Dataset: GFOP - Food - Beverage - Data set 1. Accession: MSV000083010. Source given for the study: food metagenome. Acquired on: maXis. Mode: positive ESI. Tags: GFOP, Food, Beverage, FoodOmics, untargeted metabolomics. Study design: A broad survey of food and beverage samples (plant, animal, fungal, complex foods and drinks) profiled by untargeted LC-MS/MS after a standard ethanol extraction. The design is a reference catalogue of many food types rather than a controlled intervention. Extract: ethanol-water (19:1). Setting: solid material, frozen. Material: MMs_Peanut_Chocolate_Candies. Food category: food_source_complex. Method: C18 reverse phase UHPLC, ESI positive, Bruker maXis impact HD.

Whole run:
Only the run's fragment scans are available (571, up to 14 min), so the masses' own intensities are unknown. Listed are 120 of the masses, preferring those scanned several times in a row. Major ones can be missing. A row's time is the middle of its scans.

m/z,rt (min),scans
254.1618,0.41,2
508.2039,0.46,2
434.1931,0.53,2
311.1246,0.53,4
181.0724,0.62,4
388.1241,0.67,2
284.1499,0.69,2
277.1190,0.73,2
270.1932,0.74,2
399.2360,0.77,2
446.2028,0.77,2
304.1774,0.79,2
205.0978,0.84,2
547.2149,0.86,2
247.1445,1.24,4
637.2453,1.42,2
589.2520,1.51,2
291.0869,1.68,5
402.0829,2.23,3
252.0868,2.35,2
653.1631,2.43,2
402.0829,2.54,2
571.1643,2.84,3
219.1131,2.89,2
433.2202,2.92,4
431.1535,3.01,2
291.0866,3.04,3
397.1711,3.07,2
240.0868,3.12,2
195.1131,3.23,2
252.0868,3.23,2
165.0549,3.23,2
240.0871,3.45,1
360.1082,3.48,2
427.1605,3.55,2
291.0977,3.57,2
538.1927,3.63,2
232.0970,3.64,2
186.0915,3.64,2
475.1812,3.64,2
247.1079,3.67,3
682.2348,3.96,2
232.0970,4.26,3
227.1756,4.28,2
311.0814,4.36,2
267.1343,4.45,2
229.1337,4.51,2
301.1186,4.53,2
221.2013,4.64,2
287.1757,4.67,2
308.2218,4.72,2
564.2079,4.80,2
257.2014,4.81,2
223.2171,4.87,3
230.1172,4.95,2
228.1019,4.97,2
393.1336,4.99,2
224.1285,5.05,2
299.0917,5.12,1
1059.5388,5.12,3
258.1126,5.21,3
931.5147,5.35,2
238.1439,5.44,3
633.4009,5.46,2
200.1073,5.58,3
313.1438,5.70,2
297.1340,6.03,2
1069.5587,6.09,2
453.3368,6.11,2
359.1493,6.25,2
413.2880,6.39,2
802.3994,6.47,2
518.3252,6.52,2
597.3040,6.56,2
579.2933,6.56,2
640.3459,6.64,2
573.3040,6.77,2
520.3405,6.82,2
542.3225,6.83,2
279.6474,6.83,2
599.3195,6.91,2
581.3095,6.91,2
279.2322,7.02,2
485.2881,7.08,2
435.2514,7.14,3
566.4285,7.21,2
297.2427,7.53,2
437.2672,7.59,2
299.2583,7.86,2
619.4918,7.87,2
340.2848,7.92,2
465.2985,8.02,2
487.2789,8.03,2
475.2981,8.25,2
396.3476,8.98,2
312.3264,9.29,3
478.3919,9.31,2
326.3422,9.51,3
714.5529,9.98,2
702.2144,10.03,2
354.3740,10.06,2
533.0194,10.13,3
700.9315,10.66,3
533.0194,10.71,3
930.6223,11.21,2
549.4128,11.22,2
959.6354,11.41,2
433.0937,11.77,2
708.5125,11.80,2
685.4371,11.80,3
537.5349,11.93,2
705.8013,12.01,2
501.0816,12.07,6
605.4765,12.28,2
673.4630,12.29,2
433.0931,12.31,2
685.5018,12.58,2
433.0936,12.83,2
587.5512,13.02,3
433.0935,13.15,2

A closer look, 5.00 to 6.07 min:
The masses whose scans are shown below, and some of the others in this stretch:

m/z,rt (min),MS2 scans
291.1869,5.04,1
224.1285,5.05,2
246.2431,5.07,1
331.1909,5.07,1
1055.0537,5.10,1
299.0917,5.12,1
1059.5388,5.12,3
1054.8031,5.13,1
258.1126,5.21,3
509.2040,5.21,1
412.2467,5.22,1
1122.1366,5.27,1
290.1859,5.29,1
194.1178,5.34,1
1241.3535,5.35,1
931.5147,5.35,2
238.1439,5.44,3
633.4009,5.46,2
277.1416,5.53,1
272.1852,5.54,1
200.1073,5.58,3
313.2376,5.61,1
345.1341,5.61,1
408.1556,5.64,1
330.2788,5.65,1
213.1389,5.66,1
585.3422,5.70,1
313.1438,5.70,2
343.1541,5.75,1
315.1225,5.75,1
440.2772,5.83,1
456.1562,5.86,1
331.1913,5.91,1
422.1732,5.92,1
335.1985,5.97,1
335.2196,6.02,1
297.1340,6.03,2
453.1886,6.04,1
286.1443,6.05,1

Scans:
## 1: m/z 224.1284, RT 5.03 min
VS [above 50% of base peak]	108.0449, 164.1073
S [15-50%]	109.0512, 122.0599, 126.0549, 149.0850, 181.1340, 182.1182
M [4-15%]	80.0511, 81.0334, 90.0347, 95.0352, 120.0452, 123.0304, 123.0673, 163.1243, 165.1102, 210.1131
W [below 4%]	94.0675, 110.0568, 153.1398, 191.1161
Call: The ion is C12H18NO3+. Likely class: Pyridines and derivatives.

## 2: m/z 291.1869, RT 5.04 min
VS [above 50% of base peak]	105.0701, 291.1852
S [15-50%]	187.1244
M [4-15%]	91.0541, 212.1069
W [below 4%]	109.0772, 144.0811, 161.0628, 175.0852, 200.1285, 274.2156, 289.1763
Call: By mass alone: 144.0811 C10H10N+, 105.0701 C8H9+, 91.0541 C7H7+.

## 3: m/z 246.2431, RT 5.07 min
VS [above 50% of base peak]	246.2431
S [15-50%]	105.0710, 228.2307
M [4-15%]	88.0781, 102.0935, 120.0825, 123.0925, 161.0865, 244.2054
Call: The ion is C14H32NO2+. A better scan would help confirm this.

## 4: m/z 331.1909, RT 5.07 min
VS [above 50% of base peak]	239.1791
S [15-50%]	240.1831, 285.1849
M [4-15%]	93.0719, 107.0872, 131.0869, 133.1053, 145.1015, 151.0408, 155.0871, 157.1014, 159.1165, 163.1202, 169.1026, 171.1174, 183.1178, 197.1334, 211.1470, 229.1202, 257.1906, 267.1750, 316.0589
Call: Assigned product ions: 285.1849 C19H25O2+, 239.1791 C18H23+. The ion is C20H27O4+.

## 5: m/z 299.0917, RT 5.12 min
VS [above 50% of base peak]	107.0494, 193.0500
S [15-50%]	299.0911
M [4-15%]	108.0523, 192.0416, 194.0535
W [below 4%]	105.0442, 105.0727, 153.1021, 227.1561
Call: Peaks explained: 193.0500 C10H9O4+, 107.0494 C7H7O+. C17H15O5+; most likely C17H14O5 as [M+H]+. No structure assigned. Likely class: Benzopyrans.

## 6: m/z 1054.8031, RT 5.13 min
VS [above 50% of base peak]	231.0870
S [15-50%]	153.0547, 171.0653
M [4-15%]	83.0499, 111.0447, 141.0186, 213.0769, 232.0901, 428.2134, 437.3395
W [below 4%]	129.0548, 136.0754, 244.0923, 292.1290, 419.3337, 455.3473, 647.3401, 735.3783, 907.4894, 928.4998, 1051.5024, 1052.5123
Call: By mass alone: 153.0547 C8H9O3+, 141.0186 C6H5O4+, 111.0447 C6H7O2+.

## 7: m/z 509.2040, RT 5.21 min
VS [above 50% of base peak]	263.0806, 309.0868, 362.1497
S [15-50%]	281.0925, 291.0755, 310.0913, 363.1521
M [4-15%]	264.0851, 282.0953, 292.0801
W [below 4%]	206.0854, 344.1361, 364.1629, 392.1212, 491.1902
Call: C26H29N4O7+; most likely C26H28N4O7 as [M+H]+. No structure assigned.
Structure candidates for C26H28N4O7 [M+H]+, most likely first:
  CC(C)C(NC(=O)CN1C(=O)c2ccccc2N2C(=O)c3ccccc3C12)C(=O)NC(C(=O)O)C(C)O (in silico) (11%)
  CC(C)C(NC(=O)c1cc2c([nH]c3ccccc32)c(-c2ccc(CO)o2)n1)C(=O)NC(C(=O)O)C(C)O (in silico) (3%)
  something else (86%)

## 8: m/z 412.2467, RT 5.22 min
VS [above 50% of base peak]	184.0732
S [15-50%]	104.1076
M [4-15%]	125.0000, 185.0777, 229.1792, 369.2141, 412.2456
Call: LPC 10:0, C18H38NO7P, [M+H]+; lysophosphatidylcholine by its class-specific fragments.

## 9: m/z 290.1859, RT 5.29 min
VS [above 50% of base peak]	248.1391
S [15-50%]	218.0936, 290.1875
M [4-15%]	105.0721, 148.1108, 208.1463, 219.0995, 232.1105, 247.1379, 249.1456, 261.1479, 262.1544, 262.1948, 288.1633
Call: Formula candidates: C16H24N3O2+, score 0.15. Mass differences fit C3H6 to 248.1391.

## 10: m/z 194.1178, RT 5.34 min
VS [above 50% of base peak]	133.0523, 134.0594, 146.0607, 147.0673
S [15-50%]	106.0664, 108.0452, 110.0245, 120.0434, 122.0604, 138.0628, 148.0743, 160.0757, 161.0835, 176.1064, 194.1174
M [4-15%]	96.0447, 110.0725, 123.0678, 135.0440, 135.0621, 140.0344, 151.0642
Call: C11H16NO2+; most likely C11H15NO2 as [M+H]+. No structure assigned.

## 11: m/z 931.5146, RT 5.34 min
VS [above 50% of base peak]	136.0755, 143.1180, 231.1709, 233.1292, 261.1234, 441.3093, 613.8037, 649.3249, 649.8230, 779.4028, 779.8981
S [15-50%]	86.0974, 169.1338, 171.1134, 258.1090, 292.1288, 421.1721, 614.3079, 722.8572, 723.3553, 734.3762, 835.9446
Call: By mass alone: 171.1134 C8H15N2O2+, 169.1338 C9H17N2O+, 143.1180 C7H15N2O+.

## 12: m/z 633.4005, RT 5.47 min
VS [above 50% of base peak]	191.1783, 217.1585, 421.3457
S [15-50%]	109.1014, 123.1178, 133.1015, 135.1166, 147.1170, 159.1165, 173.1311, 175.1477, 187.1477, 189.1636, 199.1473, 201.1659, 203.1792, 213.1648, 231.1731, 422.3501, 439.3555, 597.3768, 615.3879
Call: Peaks explained: 217.1585 C15H21O+, 213.1648 C16H21+, 203.1792 C15H23+. C36H57O9+; most likely C36H56O9 as [M+H]+. No structure assigned.

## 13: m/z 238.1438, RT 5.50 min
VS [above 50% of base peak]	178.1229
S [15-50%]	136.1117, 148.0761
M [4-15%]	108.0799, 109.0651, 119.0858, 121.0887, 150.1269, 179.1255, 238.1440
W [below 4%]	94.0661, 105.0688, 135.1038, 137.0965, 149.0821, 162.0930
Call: Assigned product ions: 178.1229 C11H16NO+, 148.0761 C9H10NO+, 136.1117 C9H14N+. C13H20NO3+; most likely C13H19NO3 as [M+H]+. No structure assigned.

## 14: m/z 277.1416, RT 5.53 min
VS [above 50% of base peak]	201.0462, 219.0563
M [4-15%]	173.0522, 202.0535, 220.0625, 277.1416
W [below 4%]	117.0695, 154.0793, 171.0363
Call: Tentative composition C14H22NaO4+. This ion alone may not settle the call. Some main peaks are unassigned, so the spectrum may be mixed.

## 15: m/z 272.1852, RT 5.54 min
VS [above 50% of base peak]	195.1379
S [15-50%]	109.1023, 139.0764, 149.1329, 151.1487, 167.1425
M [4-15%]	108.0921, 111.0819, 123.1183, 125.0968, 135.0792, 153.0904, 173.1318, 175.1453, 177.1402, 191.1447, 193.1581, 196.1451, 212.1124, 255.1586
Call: C14H26NO4+; most likely C14H22O4 as [M+NH4]+. No structure assigned. A better scan would help confirm this.

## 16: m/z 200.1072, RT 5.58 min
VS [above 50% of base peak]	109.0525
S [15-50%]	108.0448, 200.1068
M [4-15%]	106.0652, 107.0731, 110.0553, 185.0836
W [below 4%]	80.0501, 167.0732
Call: Tentatively 3-(4-methylanilino)phenol, Cc1ccc(Nc2cccc(O)c2)cc1 or a related isomer (C13H13NO, [M+H]+).

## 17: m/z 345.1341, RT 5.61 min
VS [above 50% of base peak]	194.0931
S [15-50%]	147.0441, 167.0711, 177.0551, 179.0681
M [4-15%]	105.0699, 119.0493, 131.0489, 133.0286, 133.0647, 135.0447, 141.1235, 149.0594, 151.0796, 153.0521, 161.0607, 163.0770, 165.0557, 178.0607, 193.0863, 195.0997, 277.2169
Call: Fragments: 193.0863 C11H13O3+, 177.0551 C10H9O3+, 167.0711 C9H11O3+, 165.0557 C9H9O3+, 147.0441 C9H7O2+, 105.0699 C8H9+. Tentative composition C19H21O6+.

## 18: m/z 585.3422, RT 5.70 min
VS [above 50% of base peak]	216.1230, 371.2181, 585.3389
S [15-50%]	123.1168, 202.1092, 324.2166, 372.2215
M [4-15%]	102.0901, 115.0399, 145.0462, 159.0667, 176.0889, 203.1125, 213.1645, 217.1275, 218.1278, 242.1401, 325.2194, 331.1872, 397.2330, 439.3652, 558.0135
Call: By mass alone: 159.0667 C8H7N4+, 123.1168 C9H15+, 115.0399 C5H7O3+.

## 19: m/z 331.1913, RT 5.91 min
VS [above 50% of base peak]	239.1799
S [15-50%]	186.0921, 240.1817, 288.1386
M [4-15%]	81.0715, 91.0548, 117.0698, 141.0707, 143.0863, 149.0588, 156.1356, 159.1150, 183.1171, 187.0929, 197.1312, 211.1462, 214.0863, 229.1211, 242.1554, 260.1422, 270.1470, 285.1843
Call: Tentative composition C20H27O4+. A better scan would help confirm this.

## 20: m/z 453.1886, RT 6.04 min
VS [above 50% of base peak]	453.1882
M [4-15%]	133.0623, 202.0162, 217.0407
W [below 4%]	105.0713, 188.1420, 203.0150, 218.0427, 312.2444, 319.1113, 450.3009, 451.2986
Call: The ion is C24H30NaO7+. This ion alone may not settle the call.

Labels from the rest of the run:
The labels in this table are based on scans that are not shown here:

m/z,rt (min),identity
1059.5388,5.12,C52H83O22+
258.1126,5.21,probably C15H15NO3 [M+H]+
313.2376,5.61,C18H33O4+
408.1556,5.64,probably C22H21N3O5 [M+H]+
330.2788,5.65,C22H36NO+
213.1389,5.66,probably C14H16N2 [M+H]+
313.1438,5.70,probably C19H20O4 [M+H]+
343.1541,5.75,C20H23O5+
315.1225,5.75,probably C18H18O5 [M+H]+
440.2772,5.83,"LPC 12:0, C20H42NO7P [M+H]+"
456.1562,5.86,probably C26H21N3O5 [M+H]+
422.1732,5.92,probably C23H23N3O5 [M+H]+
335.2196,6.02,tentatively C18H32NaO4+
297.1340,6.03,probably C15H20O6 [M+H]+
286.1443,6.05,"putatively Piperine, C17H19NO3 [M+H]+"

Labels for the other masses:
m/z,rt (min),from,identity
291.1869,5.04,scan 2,unassigned
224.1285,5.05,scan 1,C12H18NO3+
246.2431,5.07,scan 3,probably C14H32NO2+
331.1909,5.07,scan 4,C20H27O4+
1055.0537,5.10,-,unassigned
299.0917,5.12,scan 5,probably C17H14O5 [M+H]+
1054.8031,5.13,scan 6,unassigned
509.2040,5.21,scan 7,probably C26H28N4O7 [M+H]+
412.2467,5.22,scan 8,"LPC 10:0, C18H38NO7P [M+H]+"
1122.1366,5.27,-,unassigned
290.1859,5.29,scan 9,unassigned
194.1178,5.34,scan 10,probably C11H15NO2 [M+H]+
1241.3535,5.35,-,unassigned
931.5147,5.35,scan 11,unassigned
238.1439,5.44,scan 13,probably C13H19NO3 [M+H]+
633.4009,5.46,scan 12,probably C36H56O9 [M+H]+
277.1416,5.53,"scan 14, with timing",probably [M+Na]+ of the molecule that gives 272.1852 (C14H22O4)
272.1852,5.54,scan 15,probably C14H22O4 [M+NH4]+
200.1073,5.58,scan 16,"tentatively 3-(4-methylanilino)phenol or an isomer, C13H13NO [M+H]+"
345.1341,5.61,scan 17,tentatively C19H21O6+
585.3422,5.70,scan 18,unassigned
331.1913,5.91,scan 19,tentatively C20H27O4+
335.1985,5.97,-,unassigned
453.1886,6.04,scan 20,probably C24H30NaO7+

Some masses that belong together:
- At 5.54 min, 2 masses probably come from one molecule, C14H22O4: 272.1852 [M+NH4]+ and 277.1416 [M+Na]+.